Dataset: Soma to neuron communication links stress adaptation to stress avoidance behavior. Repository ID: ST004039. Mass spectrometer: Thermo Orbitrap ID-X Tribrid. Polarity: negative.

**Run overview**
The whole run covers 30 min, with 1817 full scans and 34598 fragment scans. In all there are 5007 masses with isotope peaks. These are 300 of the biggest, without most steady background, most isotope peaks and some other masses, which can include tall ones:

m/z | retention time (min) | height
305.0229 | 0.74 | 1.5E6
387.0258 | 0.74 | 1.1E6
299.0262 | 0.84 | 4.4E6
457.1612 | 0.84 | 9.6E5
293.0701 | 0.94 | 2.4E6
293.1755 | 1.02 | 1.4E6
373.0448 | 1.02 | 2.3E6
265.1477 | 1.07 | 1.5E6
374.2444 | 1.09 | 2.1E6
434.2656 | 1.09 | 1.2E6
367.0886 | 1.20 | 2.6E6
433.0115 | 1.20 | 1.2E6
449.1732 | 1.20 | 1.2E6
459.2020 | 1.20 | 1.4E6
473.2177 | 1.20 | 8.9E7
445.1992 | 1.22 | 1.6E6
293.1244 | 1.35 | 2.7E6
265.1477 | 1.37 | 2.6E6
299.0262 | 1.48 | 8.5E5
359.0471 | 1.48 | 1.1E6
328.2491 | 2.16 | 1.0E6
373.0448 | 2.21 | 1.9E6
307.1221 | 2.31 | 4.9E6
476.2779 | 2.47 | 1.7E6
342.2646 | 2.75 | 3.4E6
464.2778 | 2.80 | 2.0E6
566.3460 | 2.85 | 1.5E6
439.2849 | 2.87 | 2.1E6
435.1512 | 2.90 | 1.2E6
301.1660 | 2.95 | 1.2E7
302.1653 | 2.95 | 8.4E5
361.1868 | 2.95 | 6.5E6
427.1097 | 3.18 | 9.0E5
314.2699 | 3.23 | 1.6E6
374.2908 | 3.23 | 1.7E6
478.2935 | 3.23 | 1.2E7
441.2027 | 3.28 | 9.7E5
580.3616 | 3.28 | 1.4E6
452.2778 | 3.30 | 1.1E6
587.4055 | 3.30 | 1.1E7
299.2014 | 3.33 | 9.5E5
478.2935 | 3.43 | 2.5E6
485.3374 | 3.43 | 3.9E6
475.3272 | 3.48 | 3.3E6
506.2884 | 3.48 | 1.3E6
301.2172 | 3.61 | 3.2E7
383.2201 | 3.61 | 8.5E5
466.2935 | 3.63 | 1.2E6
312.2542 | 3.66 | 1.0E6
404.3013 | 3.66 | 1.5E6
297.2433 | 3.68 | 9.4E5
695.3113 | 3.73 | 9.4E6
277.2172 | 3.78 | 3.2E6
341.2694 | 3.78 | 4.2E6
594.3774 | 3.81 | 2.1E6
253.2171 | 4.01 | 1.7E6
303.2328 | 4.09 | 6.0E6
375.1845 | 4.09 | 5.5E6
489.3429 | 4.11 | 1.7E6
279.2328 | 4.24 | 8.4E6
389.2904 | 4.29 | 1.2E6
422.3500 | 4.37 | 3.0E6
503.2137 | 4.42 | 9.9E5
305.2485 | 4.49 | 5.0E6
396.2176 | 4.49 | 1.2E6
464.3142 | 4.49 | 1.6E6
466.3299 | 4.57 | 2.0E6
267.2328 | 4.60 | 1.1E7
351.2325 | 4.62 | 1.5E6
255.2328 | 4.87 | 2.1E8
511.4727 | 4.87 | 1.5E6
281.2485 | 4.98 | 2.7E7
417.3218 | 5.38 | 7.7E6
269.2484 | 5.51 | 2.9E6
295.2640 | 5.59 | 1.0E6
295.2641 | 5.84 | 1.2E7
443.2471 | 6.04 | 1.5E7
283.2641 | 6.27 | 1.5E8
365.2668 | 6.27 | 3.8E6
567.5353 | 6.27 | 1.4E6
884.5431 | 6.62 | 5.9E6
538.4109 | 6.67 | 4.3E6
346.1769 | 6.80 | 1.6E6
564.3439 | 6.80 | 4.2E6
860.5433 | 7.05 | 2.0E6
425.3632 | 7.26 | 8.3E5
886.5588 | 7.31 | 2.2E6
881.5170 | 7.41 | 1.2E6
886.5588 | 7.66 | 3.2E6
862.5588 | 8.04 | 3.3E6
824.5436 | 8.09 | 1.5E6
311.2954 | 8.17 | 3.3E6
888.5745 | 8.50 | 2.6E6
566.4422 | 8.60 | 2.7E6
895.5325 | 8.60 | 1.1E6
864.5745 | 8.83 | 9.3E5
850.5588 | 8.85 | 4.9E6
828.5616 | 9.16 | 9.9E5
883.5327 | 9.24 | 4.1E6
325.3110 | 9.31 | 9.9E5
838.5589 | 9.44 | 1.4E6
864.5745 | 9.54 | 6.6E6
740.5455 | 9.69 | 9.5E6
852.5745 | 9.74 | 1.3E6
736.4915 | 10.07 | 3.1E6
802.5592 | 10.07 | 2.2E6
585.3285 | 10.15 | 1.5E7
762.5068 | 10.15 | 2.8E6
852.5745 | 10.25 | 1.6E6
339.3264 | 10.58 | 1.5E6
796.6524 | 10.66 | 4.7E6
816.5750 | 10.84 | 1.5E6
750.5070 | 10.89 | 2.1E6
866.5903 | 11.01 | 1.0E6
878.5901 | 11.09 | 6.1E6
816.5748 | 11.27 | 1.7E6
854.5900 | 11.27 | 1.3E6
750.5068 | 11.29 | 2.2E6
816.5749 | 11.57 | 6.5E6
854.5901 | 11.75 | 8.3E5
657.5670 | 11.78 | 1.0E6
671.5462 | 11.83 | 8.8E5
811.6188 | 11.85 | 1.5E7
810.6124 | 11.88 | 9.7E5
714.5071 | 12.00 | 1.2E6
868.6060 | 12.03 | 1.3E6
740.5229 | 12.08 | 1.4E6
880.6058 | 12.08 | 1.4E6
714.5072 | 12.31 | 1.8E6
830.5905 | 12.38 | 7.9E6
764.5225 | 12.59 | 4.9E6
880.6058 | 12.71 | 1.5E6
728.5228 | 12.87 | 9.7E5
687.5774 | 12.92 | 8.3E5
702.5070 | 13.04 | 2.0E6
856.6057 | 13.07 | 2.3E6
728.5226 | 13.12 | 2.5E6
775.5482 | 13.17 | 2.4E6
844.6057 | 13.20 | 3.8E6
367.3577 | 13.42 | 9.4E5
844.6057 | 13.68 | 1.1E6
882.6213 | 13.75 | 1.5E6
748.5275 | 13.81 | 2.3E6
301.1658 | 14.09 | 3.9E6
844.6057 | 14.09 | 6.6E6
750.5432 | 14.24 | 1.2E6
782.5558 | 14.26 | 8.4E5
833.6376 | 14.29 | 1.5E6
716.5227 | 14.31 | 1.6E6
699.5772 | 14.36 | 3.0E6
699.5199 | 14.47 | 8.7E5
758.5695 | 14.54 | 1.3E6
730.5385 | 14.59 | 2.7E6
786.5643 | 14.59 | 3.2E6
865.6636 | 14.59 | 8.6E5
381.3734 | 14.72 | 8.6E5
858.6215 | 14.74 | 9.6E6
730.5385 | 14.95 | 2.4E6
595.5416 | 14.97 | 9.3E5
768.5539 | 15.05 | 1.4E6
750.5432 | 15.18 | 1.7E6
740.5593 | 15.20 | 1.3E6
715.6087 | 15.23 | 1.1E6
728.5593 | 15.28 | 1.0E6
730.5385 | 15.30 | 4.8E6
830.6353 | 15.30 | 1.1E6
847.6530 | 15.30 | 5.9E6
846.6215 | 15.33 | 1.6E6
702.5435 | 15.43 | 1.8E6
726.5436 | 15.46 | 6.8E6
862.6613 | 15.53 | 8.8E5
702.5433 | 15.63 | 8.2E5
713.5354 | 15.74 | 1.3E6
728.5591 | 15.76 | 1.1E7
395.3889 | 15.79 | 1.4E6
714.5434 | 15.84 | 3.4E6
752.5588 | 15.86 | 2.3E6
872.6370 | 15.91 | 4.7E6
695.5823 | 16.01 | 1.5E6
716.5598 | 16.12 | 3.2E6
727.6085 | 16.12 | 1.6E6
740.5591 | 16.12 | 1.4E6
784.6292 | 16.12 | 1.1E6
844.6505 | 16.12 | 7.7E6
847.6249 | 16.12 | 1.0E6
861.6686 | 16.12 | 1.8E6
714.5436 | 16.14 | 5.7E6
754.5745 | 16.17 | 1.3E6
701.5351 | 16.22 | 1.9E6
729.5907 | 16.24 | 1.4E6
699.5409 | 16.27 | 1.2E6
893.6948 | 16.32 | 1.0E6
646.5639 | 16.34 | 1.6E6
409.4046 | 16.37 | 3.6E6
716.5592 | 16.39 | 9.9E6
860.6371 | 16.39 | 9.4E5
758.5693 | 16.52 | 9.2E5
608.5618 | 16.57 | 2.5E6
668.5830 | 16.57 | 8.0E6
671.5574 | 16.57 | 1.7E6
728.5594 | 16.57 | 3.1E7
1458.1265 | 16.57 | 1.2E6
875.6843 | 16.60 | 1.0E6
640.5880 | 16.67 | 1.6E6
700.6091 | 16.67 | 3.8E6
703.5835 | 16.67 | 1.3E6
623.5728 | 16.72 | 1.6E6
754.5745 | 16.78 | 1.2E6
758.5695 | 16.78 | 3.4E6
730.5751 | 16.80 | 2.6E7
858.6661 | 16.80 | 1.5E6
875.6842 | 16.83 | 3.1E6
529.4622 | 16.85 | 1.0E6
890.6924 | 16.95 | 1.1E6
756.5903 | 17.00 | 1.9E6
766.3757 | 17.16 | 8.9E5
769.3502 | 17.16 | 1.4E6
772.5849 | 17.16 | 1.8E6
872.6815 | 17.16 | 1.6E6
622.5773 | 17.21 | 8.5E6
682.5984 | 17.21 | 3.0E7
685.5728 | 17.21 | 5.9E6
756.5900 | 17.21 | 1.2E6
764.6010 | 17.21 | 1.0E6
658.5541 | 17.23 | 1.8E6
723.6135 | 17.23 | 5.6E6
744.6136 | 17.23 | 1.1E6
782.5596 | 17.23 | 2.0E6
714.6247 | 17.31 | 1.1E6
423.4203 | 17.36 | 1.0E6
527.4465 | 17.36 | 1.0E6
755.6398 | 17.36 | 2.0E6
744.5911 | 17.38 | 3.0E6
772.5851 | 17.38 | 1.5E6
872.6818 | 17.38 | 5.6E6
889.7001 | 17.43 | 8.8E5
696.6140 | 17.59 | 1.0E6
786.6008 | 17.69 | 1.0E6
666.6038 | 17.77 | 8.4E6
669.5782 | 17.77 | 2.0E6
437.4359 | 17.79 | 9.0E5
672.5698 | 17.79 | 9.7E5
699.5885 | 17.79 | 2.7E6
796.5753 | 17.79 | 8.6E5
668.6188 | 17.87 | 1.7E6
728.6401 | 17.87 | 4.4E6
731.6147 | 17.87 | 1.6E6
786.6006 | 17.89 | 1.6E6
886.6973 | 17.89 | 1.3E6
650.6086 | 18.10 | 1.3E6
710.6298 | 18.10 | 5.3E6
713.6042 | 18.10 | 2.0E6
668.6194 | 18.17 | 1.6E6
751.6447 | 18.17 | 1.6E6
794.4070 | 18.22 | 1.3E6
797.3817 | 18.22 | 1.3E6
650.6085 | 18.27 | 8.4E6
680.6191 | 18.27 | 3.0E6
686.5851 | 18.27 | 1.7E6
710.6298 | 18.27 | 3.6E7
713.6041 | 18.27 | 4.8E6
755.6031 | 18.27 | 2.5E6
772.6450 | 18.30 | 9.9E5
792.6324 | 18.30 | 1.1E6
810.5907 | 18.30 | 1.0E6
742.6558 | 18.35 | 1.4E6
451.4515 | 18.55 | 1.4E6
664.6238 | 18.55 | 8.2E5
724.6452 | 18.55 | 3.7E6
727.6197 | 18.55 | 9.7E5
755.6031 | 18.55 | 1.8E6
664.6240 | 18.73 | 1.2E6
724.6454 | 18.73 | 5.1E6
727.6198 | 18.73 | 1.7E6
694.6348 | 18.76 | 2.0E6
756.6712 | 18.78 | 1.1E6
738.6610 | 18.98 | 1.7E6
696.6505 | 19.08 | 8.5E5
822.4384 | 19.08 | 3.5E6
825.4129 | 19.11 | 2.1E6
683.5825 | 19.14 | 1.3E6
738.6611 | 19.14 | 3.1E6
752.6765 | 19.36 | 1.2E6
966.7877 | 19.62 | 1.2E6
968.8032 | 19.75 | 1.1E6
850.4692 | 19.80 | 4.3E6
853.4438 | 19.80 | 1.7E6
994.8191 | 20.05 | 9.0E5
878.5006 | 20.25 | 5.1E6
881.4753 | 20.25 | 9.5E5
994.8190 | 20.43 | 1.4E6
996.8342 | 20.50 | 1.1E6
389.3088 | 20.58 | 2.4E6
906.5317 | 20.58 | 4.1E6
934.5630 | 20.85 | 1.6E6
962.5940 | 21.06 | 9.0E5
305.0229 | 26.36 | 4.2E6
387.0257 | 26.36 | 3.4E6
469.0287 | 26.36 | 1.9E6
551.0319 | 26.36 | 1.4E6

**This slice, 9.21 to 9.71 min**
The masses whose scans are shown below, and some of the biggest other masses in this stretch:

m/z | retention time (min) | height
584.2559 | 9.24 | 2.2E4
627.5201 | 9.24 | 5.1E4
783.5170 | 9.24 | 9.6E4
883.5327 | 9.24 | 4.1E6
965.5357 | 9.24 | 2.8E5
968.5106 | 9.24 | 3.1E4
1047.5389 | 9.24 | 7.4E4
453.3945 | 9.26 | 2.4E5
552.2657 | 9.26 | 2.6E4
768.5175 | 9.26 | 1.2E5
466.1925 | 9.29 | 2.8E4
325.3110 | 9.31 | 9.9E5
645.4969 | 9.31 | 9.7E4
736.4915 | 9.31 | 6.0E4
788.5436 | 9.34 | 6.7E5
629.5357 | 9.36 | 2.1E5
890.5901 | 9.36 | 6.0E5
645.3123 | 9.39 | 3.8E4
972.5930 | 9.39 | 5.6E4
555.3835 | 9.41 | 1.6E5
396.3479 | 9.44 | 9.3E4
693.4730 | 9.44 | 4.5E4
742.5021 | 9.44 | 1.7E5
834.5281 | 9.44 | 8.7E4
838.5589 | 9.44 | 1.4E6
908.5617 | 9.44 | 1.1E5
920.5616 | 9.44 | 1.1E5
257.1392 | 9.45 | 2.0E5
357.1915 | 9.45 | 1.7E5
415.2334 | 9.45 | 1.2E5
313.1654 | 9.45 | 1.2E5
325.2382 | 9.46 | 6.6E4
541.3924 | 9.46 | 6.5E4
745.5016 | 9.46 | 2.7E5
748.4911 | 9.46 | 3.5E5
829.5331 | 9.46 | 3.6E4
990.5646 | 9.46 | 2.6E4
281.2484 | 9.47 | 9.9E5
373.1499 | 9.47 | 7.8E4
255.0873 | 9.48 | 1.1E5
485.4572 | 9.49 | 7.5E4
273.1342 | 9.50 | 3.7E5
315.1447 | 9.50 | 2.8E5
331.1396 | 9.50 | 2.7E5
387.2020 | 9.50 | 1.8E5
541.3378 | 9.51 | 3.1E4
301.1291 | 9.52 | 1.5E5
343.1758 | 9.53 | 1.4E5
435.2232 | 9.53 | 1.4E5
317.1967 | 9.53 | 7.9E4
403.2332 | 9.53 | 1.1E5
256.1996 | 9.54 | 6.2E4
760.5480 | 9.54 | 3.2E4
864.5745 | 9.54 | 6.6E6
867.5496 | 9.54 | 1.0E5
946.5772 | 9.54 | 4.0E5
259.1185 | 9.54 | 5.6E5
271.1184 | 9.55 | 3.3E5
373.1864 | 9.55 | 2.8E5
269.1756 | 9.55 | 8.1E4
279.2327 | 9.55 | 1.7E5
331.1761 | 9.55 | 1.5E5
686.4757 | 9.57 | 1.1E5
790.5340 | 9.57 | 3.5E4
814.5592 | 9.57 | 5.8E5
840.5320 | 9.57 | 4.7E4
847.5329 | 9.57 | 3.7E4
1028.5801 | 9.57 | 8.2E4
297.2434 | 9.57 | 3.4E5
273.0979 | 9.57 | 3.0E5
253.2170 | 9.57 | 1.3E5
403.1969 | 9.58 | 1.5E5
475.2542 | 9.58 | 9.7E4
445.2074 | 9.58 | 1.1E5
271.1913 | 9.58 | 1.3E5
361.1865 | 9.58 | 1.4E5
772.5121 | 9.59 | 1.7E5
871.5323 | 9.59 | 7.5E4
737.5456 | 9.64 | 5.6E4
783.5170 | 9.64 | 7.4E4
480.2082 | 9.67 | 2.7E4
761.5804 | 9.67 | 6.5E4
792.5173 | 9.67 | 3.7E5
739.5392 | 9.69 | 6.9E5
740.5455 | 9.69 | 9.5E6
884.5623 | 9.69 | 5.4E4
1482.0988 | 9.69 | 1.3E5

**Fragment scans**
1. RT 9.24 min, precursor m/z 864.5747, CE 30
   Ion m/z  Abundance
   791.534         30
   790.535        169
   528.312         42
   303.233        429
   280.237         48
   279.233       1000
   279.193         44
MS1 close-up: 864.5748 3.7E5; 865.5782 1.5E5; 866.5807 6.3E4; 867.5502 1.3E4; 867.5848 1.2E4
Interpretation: PC 18:2_20:4, C46H80NO8P, [M+CH3COO]-; phosphatidylcholine by its class-specific fragments.
Peaks:
m/z 303.233 C20H31O2-
m/z 279.233 C18H31O2-

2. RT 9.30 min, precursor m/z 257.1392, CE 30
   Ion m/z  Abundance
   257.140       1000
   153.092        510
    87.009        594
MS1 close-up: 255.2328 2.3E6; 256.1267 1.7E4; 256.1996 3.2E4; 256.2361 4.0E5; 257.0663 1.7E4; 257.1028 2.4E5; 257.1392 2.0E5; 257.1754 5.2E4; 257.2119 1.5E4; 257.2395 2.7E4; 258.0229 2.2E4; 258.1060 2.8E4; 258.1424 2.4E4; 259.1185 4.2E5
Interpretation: Ion formula C13H21O5-; adduct and structure open. (p = 0.95).
Peaks:
m/z 257.140 precursor
m/z 153.092 C9H13O2- (C4H8O3 lost)
m/z 87.009 C3H3O3- (C10H18O2 lost)

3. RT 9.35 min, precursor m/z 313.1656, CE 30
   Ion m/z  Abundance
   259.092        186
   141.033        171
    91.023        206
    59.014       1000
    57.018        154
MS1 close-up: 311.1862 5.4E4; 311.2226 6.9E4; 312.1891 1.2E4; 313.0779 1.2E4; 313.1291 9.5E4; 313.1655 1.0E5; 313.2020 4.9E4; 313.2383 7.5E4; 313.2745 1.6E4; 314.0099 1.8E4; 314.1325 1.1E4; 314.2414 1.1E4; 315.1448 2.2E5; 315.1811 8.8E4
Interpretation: Tentative composition C16H25O6-. A better scan would help confirm this. (p = 0.87) The spectrum may be mixed.
Peaks:
m/z 59.014 C2H3O2-

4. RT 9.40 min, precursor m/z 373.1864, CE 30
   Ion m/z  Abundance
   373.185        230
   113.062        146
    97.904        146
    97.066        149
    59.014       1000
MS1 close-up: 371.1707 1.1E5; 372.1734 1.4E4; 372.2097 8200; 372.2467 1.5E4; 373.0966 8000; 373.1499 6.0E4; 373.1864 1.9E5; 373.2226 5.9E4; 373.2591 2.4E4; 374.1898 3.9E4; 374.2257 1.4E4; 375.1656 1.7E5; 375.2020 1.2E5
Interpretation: Ion formula C18H29O8-; adduct and structure open. (p = 0.95).
Peaks:
m/z 373.185 precursor
m/z 113.062 C6H9O2-
m/z 97.066 C6H9O-
m/z 59.014 C2H3O2-

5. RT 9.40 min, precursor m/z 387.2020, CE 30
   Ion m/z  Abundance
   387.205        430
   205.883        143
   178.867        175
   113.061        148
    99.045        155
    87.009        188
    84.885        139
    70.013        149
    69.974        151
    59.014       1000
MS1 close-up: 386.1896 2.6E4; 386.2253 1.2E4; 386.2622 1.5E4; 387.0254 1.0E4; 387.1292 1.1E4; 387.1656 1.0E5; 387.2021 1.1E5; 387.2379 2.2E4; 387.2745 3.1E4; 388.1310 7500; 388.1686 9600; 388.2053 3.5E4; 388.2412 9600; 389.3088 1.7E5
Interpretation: Ion formula C19H31O8-; adduct and structure open. A better scan would help confirm this. (p = 0.96) The spectrum may be mixed.
Peaks:
m/z 387.205 precursor
m/z 113.061 C6H9O2-
m/z 99.045 C5H7O2-
m/z 87.009 C3H3O3-
m/z 59.014 C2H3O2-

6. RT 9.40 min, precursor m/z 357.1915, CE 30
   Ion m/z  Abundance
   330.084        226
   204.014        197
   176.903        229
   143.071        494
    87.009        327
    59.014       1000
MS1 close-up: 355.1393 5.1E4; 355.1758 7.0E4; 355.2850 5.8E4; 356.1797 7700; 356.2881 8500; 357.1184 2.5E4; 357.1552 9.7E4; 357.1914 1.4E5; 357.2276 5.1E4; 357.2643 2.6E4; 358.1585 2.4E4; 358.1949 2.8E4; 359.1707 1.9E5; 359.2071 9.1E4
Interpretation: Ion formula C18H29O7-; adduct and structure open. (p = 0.98).
Peaks:
m/z 143.071 C7H11O3-
m/z 87.009 C3H3O3-
m/z 59.014 C2H3O2-

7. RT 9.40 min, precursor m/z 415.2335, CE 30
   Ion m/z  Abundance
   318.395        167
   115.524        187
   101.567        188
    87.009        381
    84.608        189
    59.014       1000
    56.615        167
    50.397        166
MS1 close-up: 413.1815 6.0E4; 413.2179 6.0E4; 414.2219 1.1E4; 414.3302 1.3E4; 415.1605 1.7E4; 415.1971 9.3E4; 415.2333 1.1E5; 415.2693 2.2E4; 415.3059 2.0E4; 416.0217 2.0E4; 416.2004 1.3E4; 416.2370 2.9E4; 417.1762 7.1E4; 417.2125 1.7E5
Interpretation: Tentative composition C21H35O8-. (p = 0.72) The spectrum may be mixed.
Peaks:
m/z 87.009 C3H3O3-
m/z 59.014 C2H3O2-

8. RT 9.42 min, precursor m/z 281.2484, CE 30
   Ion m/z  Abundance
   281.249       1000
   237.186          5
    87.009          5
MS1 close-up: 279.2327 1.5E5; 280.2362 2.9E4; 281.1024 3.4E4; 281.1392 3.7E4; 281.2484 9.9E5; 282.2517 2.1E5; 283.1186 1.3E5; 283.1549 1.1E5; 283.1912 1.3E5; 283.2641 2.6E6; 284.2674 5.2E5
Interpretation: Ion formula C18H33O2-; adduct and structure open. Possibly formed in the source. (p = 0.95).
Peaks:
m/z 281.249 precursor
m/z 237.186 C15H25O2- (C3H8 lost)

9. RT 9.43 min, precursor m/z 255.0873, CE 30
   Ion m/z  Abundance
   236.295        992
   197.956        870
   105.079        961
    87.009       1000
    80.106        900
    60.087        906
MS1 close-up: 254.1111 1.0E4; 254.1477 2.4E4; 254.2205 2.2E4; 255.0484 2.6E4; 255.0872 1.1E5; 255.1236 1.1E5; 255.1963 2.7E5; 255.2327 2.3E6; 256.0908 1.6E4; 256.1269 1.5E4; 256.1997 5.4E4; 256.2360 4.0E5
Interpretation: Tentative composition C12H15O6-. A better scan would help confirm this. The spectrum may be mixed.

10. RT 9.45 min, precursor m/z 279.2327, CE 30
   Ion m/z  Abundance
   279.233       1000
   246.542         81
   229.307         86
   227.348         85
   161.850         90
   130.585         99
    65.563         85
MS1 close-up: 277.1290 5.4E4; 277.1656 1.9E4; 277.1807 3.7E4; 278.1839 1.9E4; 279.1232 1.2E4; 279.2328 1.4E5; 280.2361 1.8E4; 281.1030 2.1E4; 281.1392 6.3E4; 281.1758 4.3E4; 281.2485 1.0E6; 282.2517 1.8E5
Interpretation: Tentative composition C18H31O2-. A better scan would help confirm this.

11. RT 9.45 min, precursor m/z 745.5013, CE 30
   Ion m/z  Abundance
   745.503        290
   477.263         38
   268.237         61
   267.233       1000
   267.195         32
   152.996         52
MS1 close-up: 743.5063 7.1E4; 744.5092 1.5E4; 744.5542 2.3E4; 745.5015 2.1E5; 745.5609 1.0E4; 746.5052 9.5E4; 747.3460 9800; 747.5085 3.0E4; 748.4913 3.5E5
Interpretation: Level 3: PG 17:1_17:1 | C40H75O10P | [M-H]-.
Peaks:
m/z 745.503 precursor
m/z 267.233 C17H31O2-
m/z 152.996 C3H6O5P-

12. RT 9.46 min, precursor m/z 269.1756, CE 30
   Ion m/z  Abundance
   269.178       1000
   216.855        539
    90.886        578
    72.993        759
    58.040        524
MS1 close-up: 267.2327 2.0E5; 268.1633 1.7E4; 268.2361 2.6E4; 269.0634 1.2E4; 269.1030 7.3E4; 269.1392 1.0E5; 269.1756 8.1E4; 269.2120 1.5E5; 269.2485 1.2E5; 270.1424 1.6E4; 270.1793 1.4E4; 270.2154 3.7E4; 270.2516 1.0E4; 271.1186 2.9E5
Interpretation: Tentative composition C15H25O4-. The spectrum may be mixed.

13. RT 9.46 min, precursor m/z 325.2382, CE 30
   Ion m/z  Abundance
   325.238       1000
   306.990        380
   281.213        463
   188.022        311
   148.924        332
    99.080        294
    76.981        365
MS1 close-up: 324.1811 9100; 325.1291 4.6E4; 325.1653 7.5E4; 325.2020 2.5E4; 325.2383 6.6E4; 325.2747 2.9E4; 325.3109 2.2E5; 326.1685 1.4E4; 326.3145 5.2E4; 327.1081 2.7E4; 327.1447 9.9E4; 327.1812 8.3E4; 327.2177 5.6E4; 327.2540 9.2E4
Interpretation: Ion formula C19H33O4-; adduct and structure open. A better scan would help confirm this. The spectrum may be mixed.

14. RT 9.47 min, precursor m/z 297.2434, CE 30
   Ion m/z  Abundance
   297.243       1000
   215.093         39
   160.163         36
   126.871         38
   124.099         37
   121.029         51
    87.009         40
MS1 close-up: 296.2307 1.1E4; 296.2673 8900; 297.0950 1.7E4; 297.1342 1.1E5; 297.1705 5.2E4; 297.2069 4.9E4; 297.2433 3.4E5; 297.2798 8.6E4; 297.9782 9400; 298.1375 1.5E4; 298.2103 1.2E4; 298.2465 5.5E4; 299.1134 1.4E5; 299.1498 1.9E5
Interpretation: Ion formula C18H33O3-; adduct and structure open. A better scan would help confirm this.

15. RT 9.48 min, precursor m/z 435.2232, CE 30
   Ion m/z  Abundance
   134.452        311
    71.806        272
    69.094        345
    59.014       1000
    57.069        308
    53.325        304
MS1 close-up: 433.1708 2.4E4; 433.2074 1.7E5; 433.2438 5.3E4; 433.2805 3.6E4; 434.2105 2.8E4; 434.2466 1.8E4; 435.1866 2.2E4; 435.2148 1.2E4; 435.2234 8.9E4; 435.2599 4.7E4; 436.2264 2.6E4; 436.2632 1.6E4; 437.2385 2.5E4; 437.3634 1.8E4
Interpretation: Tentative composition C20H35O10-. A better scan would help confirm this. Much of the strong signal is not assigned to this ion.

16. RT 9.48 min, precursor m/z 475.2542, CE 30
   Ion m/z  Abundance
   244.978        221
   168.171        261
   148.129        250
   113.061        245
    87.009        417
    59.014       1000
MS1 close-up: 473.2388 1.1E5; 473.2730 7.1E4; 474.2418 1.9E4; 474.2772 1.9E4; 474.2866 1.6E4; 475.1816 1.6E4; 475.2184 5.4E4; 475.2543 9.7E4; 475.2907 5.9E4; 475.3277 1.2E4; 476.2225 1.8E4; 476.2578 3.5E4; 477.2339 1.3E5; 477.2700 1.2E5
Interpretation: Ion formula C23H39O10-; adduct and structure open. A better scan would help confirm this. (p = 0.94) The spectrum may be mixed.
Peaks:
m/z 113.061 C6H9O2-
m/z 87.009 C3H3O3-
m/z 59.014 C2H3O2-

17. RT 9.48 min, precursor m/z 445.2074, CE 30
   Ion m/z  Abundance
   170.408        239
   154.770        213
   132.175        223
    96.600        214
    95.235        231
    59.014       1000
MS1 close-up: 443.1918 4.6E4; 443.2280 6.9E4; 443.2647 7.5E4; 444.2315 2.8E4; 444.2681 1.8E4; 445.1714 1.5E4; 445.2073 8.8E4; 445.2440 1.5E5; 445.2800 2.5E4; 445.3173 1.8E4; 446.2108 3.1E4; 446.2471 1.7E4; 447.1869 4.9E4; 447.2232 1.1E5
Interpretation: Tentative composition C21H33O10-. A better scan would help confirm this. Much of the strong signal is not assigned to this ion. The spectrum may be mixed.

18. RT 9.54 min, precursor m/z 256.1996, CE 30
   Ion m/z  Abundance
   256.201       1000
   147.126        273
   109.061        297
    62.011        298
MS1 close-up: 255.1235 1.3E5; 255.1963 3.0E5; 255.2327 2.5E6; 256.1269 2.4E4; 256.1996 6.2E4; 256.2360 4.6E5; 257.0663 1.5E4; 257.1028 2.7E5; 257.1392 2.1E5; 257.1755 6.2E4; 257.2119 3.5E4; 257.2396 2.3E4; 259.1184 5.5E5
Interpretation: Tentative composition C15H27O3-. What was isolated is the M+1 isotope of that ion. The spectrum may be mixed.

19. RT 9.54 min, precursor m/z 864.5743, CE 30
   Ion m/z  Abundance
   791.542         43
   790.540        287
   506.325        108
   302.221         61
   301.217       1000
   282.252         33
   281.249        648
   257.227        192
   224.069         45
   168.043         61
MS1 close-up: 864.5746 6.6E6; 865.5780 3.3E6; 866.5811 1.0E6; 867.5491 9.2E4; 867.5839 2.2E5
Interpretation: [M+CH3COO]- of PC 18:1_20:5, C46H80NO8P (rule-based lipid annotation).
Peaks:
m/z 790.540 C45H77NO8P- (C3H6O2 lost)
m/z 506.325 C25H49NO7P-
m/z 301.217 C20H29O2-
m/z 281.249 C18H33O2-
m/z 257.227 C19H29-
m/z 224.069 C7H15NO5P-
m/z 168.043 C4H11NO4P-

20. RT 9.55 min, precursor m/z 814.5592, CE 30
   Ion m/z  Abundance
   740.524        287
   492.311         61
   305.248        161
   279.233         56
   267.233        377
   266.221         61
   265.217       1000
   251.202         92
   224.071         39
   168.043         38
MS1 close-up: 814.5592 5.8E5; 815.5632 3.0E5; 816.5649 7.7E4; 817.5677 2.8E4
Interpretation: PC 17:1_17:2, C42H78NO8P, [M+CH3COO]-; phosphatidylcholine by its class-specific fragments.
Peaks:
m/z 740.524 C41H75NO8P- (C3H6O2 lost)
m/z 492.311 C24H47NO7P-
m/z 305.248 C20H33O2-
m/z 279.233 C18H31O2-
m/z 267.233 C17H31O2-
m/z 265.217 C17H29O2-
m/z 251.202 C16H27O2-

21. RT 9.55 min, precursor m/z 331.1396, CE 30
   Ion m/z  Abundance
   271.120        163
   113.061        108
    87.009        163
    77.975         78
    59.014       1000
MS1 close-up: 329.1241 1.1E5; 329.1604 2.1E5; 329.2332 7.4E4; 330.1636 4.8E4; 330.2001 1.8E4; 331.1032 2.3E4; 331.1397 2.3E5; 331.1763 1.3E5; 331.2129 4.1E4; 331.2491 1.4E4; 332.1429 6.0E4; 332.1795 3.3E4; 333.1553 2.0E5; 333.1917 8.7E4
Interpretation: Ion formula C15H23O8-; adduct and structure open. (p = 0.99).
Peaks:
m/z 113.061 C6H9O2-
m/z 87.009 C3H3O3-
m/z 59.014 C2H3O2-

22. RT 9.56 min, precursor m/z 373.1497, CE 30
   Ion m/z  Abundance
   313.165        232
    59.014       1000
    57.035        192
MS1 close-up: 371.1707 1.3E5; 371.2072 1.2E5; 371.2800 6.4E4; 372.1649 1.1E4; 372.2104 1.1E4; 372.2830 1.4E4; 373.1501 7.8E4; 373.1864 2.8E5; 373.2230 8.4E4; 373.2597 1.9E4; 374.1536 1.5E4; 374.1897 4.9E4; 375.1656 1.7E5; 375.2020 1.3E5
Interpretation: Ion formula C17H25O9-; adduct and structure open. (p = 0.98).
Peaks:
m/z 59.014 C2H3O2-
m/z 57.035 C3H5O-

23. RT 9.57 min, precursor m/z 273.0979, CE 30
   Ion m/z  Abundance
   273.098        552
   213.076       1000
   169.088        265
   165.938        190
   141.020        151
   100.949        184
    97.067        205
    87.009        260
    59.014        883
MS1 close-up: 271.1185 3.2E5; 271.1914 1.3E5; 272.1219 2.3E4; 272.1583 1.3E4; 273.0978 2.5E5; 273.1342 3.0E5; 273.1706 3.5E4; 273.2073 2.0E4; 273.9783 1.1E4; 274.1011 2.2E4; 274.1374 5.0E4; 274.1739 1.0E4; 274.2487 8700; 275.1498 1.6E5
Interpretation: Ion formula C12H17O7-; adduct and structure open. (p = 0.99).
Peaks:
m/z 273.098 precursor
m/z 213.076 C10H13O5- (C2H4O2 lost)
m/z 169.088 C9H13O3- (C3H4O4 lost)
m/z 141.020 C6H5O4- (C6H12O3 lost)
m/z 87.009 C3H3O3- (C9H14O4 lost)
m/z 59.014 C2H3O2-

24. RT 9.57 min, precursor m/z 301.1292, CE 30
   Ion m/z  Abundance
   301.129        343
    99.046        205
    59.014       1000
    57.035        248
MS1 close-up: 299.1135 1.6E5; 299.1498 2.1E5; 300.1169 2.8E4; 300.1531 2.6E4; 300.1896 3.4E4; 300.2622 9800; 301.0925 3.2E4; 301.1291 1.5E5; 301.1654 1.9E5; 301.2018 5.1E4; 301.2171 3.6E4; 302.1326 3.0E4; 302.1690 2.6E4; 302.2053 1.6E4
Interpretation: Ion formula C14H21O7-; adduct and structure open. (p = 0.92).
Peaks:
m/z 301.129 precursor
m/z 99.046 C5H7O2-
m/z 59.014 C2H3O2-
m/z 57.035 C3H5O-

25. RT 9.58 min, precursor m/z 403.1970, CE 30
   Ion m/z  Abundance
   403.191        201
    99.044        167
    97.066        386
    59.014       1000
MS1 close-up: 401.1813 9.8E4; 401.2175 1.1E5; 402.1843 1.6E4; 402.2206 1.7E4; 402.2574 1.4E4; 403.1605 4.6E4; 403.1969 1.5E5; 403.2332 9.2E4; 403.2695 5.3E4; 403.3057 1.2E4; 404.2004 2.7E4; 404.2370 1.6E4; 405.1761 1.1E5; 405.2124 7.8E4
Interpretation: Ion formula C19H31O9-; adduct and structure open. (p = 0.90).
Peaks:
m/z 99.044 C5H7O2-
m/z 97.066 C6H9O-
m/z 59.014 C2H3O2-

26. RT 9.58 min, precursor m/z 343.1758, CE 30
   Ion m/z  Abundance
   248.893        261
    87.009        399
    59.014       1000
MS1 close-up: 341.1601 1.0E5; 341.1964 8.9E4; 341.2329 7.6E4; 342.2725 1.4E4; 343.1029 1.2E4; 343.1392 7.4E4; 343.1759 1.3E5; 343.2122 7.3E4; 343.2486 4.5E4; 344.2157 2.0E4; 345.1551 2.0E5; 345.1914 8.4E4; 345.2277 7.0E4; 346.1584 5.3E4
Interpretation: Ion formula C17H27O7-; adduct and structure open. (p = 0.95).
Peaks:
m/z 87.009 C3H3O3-
m/z 59.014 C2H3O2-

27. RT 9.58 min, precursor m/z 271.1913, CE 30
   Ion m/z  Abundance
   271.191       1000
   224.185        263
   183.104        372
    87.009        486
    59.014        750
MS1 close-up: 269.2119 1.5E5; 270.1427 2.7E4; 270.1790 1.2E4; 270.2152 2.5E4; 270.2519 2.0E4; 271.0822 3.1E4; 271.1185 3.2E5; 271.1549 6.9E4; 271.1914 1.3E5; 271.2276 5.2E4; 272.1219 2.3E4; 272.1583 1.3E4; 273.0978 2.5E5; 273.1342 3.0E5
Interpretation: Ion formula C15H27O4-; adduct and structure open. (p = 0.93).
Peaks:
m/z 271.191 precursor
m/z 87.009 C3H3O3- (C12H24O lost)
m/z 59.014 C2H3O2-

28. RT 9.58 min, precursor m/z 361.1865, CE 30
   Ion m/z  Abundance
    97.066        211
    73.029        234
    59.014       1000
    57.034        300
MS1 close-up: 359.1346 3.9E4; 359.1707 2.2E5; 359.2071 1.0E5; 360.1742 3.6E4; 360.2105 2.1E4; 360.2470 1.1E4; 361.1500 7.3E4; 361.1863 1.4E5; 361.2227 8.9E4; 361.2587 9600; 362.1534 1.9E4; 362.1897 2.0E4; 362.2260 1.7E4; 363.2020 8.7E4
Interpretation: Ion formula C17H29O8-; adduct and structure open. (p = 0.99).
Peaks:
m/z 97.066 C6H9O-
m/z 73.029 C3H5O2-
m/z 59.014 C2H3O2-
m/z 57.034 C3H5O-

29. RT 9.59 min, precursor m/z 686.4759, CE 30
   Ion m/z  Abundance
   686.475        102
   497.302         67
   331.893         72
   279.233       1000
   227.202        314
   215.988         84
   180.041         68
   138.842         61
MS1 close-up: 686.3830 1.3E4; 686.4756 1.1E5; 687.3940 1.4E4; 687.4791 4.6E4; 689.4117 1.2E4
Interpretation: Lipid PE 32:2 (C37H70NO8P, [M-H]-); chains and positions are not fixed. (p = 0.93).
Peaks:
m/z 686.475 precursor
m/z 279.233 C18H31O2-
m/z 227.202 C14H27O2-

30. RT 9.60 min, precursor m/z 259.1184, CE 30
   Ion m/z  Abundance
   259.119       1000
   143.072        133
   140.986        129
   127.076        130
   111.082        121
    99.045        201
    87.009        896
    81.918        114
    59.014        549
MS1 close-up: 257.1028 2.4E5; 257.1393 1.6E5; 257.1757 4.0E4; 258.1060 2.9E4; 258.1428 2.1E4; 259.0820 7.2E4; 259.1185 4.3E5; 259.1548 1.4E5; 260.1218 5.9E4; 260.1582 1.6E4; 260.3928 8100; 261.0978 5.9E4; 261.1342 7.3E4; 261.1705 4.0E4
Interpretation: Ion formula C12H19O6-; adduct and structure open. (p = 1.00).
Peaks:
m/z 259.119 precursor
m/z 143.072 C7H11O3- (C5H8O3 lost)
m/z 127.076 C7H11O2- (C5H8O4 lost)
m/z 111.082 C7H11O- (C5H8O5 lost)
m/z 99.045 C5H7O2- (C7H12O4 lost)
m/z 87.009 C3H3O3- (C9H16O3 lost)
m/z 59.014 C2H3O2-

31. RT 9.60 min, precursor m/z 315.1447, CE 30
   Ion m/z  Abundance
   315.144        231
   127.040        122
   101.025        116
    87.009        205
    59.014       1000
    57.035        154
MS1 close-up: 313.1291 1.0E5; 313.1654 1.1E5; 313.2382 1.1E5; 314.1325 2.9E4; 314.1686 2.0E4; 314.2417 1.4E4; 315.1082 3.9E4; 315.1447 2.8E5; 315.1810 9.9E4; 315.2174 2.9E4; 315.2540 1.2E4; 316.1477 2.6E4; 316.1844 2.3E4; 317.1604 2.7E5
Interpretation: Ion formula C15H23O7-; adduct and structure open. (p = 0.91).
Peaks:
m/z 315.144 precursor
m/z 127.040 C6H7O3- (C9H16O4 lost)
m/z 101.025 C4H5O3-
m/z 87.009 C3H3O3-
m/z 59.014 C2H3O2-
m/z 57.035 C3H5O-

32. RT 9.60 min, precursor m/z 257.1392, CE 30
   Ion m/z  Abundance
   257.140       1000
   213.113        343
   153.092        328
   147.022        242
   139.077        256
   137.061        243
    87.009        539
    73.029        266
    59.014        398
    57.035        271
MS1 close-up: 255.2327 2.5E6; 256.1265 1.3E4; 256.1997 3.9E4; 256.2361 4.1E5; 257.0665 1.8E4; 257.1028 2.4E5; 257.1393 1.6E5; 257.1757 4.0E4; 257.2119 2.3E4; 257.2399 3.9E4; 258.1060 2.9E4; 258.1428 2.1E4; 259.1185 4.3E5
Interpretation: Ion formula C13H21O5-; adduct and structure open. (p = 1.00).
Peaks:
m/z 257.140 precursor
m/z 213.113 C11H17O4- (C2H4O lost)
m/z 153.092 C9H13O2- (C4H8O3 lost)
m/z 139.077 C8H11O2- (C5H10O3 lost)
m/z 137.061 C8H9O2- (C5H12O3 lost)
m/z 87.009 C3H3O3- (C10H18O2 lost)
m/z 73.029 C3H5O2- (C10H16O3 lost)
m/z 59.014 C2H3O2- (C11H18O3 lost)
m/z 57.035 C3H5O-

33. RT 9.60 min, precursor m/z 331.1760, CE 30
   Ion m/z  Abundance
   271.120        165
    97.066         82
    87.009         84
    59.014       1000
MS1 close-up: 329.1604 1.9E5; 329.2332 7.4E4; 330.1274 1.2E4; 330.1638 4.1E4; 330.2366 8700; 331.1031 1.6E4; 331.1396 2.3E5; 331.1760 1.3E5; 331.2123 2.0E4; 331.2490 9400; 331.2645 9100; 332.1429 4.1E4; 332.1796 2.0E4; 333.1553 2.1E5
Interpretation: Ion formula C16H27O7-; adduct and structure open. (p = 0.98).
Peaks:
m/z 97.066 C6H9O-
m/z 87.009 C3H3O3-
m/z 59.014 C2H3O2-

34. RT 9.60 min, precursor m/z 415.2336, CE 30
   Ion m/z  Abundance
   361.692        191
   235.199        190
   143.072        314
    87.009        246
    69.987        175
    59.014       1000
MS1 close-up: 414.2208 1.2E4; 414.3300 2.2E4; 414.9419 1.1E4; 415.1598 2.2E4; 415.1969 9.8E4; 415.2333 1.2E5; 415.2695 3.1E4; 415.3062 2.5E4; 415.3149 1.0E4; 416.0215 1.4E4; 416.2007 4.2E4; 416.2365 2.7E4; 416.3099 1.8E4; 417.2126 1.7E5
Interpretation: Ion formula C21H35O8-; adduct and structure open. (p = 0.98).
Peaks:
m/z 143.072 C7H11O3-
m/z 87.009 C3H3O3-
m/z 59.014 C2H3O2-

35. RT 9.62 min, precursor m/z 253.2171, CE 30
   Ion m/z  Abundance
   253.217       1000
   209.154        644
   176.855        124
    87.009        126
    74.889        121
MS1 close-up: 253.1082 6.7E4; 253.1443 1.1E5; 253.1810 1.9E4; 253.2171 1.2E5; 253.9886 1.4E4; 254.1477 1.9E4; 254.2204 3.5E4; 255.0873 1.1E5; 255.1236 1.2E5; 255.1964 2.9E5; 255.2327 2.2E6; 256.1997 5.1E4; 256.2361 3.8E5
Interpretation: Ion formula C16H29O2-; adduct and structure open. Possibly formed in the source. (p = 0.90).
Peaks:
m/z 253.217 precursor
m/z 209.154 C13H21O2- (C3H8 lost)

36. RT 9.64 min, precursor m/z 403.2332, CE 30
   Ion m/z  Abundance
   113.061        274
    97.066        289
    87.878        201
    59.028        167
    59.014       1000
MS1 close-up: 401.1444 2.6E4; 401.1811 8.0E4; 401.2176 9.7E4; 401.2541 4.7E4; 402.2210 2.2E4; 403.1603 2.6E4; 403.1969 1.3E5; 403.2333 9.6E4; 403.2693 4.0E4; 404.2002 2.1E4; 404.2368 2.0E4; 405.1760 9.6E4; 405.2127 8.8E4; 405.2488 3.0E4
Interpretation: Ion formula C20H35O8-; adduct and structure open. (p = 0.98).
Peaks:
m/z 113.061 C6H9O2-
m/z 97.066 C6H9O-
m/z 59.014 C2H3O2-

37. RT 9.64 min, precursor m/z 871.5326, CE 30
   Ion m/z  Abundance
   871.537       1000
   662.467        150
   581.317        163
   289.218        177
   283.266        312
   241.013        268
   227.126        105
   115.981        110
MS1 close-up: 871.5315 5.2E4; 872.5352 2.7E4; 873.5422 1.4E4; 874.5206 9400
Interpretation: Fragments are those of a phosphatidylinositol. Mass fits PI 18:0_19:4, C46H81O13P, as [M-H]-.
Peaks:
m/z 871.537 precursor
m/z 662.467 C39H67O6P-•
m/z 289.218 C19H29O2-
m/z 241.013 C6H10O8P-

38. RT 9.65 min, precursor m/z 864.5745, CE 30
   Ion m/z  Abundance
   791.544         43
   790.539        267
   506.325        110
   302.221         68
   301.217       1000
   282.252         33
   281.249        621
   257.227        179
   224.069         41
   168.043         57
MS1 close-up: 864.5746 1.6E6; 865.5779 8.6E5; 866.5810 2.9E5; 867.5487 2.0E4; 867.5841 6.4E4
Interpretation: Level 3: PC 18:1_20:5 | C46H80NO8P | [M+CH3COO]-. Double-bond positions are not determined.
Peaks:
m/z 790.539 C45H77NO8P- (C3H6O2 lost)
m/z 506.325 C25H49NO7P-
m/z 301.217 C20H29O2-
m/z 281.249 C18H33O2-
m/z 257.227 C19H29-
m/z 224.069 C7H15NO5P-
m/z 168.043 C4H11NO4P-

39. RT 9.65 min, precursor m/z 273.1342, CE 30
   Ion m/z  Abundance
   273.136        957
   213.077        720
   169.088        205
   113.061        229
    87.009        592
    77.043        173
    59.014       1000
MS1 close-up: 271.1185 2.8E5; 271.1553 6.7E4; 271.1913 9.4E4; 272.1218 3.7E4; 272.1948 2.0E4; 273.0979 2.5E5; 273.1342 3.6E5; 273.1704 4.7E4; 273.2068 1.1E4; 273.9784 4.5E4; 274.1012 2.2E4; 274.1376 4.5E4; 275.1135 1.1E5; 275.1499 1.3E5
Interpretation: Ion formula C13H21O6-; adduct and structure open. (p = 1.00).
Peaks:
m/z 273.136 precursor
m/z 213.077 C10H13O5- (C3H8O lost)
m/z 169.088 C9H13O3- (C4H8O3 lost)
m/z 113.061 C6H9O2- (C7H12O4 lost)
m/z 87.009 C3H3O3- (C10H18O3 lost)
m/z 59.014 C2H3O2-

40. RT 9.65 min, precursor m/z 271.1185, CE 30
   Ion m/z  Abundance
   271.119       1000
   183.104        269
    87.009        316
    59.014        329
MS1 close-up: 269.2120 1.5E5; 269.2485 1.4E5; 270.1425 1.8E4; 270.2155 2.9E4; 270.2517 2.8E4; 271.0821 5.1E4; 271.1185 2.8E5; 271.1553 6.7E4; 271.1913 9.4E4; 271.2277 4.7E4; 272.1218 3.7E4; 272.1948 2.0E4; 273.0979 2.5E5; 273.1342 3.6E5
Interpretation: Ion formula C13H19O6-; adduct and structure open. (p = 0.99).
Peaks:
m/z 271.119 precursor
m/z 87.009 C3H3O3- (C10H16O3 lost)
m/z 59.014 C2H3O2-

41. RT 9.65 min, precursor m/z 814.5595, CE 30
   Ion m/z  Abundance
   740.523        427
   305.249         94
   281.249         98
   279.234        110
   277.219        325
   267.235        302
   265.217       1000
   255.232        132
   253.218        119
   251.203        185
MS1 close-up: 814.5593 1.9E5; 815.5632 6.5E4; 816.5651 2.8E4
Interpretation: [M+CH3COO]- of PC 34:3, C42H78NO8P (rule-based lipid annotation). Only the total of carbons and double bonds is known.
Peaks:
m/z 740.523 C41H75NO8P- (C3H6O2 lost)
m/z 305.249 C20H33O2-
m/z 281.249 C18H33O2-
m/z 279.234 C18H31O2-
m/z 265.217 C17H29O2-
m/z 255.232 C16H31O2-

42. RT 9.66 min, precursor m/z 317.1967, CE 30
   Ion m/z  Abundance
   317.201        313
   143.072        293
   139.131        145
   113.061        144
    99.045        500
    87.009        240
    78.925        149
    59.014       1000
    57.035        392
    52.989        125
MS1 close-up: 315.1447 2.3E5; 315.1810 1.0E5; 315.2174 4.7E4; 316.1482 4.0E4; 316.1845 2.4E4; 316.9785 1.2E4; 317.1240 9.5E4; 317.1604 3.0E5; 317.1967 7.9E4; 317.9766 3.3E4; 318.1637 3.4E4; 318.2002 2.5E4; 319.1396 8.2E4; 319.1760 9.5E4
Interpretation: Ion formula C16H29O6-; adduct and structure open. (p = 0.98).
Peaks:
m/z 143.072 C7H11O3- (C9H18O3 lost)
m/z 113.061 C6H9O2-
m/z 99.045 C5H7O2-
m/z 87.009 C3H3O3-
m/z 59.014 C2H3O2-
m/z 57.035 C3H5O-

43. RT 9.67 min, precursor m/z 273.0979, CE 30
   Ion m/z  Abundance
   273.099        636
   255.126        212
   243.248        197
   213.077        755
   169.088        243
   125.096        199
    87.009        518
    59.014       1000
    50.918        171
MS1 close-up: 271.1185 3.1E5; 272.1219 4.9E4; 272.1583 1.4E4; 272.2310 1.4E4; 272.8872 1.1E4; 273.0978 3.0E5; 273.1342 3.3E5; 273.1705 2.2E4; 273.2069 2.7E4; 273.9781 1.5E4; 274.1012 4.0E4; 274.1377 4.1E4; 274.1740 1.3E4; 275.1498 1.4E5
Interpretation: Ion formula C12H17O7-; adduct and structure open. (p = 0.99).
Peaks:
m/z 273.099 precursor
m/z 213.077 C10H13O5- (C2H4O2 lost)
m/z 87.009 C3H3O3- (C9H14O4 lost)
m/z 59.014 C2H3O2-

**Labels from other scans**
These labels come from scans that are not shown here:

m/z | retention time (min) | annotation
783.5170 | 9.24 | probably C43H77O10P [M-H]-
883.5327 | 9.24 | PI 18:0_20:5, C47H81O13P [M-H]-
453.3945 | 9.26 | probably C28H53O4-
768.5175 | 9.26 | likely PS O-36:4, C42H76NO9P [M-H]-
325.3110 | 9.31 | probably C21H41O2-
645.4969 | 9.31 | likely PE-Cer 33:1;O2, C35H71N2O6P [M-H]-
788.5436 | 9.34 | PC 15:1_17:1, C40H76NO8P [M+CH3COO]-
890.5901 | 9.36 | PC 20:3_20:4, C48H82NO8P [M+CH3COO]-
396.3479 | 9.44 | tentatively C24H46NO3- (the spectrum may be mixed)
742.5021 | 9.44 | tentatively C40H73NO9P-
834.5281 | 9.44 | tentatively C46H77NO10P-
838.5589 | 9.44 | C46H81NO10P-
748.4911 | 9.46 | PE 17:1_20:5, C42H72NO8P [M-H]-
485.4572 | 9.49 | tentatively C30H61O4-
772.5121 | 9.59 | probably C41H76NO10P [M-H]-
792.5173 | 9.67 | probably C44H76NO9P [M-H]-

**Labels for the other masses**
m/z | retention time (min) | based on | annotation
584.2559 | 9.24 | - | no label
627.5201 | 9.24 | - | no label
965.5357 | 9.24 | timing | probably [M-H+CH3COONa]- of the molecule that gives 883.5327 (PI 18:0_20:5)
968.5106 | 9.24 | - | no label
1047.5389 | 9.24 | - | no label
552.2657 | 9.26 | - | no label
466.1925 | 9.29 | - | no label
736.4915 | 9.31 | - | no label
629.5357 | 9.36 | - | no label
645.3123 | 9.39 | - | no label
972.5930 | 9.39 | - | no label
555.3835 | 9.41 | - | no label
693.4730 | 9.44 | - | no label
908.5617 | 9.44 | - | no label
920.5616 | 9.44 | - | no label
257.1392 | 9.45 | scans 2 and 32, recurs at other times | C13H21O5- (perhaps background, or a peak's tail)
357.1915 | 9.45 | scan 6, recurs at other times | C18H29O7- (perhaps background, or a peak's tail)
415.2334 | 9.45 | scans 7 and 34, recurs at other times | tentatively C21H35O8- (the spectrum may be mixed) (perhaps background, or a peak's tail)
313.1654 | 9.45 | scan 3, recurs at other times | tentatively C16H25O6- (the spectrum may be mixed) (perhaps background, or a peak's tail)
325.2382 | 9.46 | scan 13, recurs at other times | probably C19H33O4- (the spectrum may be mixed) (perhaps background, or a peak's tail)
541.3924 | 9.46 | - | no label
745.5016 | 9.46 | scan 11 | PG 17:1_17:1 or its isomer BMP, C40H75O10P [M-H]-
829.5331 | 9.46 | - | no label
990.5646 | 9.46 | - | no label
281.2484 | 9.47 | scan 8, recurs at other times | probably C18H33O2- (perhaps background, or a peak's tail)
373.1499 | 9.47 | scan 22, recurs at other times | C17H25O9- (perhaps background, or a peak's tail)
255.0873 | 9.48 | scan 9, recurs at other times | tentatively C12H15O6- (the spectrum may be mixed) (perhaps background, or a peak's tail)
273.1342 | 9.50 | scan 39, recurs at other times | C13H21O6- (perhaps background, or a peak's tail)
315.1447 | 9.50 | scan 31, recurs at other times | C15H23O7- (perhaps background, or a peak's tail)
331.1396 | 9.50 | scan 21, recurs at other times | C15H23O8- (perhaps background, or a peak's tail)
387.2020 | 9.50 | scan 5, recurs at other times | probably C19H31O8- (the spectrum may be mixed) (perhaps background, or a peak's tail)
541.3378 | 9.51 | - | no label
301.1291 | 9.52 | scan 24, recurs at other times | C14H21O7- (perhaps background, or a peak's tail)
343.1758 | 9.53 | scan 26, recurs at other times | C17H27O7- (perhaps background, or a peak's tail)
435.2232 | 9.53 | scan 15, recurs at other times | tentatively C20H35O10- (the spectrum may be mixed) (perhaps background, or a peak's tail)
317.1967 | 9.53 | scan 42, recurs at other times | C16H29O6- (perhaps background, or a peak's tail)
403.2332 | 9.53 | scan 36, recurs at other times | C20H35O8- (perhaps background, or a peak's tail)
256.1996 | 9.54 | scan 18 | perhaps an isotope peak of C15H27O3-
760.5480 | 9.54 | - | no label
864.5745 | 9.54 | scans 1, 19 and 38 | PC 18:2_20:4, C46H80NO8P [M+CH3COO]-
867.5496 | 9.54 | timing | probably [M+NO3]- of the molecule that gives 864.5745 (PC 18:2_20:4)
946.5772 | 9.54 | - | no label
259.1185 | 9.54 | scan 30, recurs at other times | C12H19O6- (perhaps background, or a peak's tail)
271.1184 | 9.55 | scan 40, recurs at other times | C13H19O6- (perhaps background, or a peak's tail)
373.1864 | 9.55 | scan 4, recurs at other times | C18H29O8- (perhaps background, or a peak's tail)
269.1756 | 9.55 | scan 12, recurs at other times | tentatively C15H25O4- (the spectrum may be mixed) (perhaps background, or a peak's tail)
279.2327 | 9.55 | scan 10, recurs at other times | tentatively C18H31O2- (perhaps background, or a peak's tail)
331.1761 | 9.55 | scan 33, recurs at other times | C16H27O7- (perhaps background, or a peak's tail)
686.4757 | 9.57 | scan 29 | PE 32:2, C37H70NO8P [M-H]-
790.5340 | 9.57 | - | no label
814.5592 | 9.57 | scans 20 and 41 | PC 17:1_17:2, C42H78NO8P [M+CH3COO]-
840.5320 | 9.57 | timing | probably [M+Cl]- of the molecule that gives 864.5745 (PC 18:2_20:4)
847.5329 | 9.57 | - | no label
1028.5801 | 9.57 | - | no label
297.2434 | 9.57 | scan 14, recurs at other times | probably C18H33O3- (perhaps background, or a peak's tail)
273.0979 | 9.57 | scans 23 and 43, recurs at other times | C12H17O7- (perhaps background, or a peak's tail)
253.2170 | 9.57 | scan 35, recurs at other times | C16H29O2- (perhaps background, or a peak's tail)
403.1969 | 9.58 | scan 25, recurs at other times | C19H31O9- (perhaps background, or a peak's tail)
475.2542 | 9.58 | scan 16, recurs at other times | probably C23H39O10- (the spectrum may be mixed) (perhaps background, or a peak's tail)
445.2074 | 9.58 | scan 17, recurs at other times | tentatively C21H33O10- (the spectrum may be mixed) (perhaps background, or a peak's tail)
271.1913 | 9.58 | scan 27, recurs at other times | C15H27O4- (perhaps background, or a peak's tail)
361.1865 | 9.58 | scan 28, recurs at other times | C17H29O8- (perhaps background, or a peak's tail)
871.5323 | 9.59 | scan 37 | PI 18:0_19:4, C46H81O13P [M-H]-
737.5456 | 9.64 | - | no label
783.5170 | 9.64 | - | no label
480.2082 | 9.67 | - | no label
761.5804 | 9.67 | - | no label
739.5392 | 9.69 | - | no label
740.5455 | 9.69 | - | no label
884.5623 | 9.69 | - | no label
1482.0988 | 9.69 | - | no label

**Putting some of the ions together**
- At 9.24 min, 2 masses probably come from one molecule, PI 18:0_20:5 (C47H81O13P): 883.5327 [M-H]- and 965.5357 [M-H+CH3COONa]-.
- At 9.54 min, 3 masses probably come from one molecule, PC 18:2_20:4 (C46H80NO8P): 864.5745 [M+CH3COO]-, 840.5320 [M+Cl]- and 867.5496 [M+NO3]-.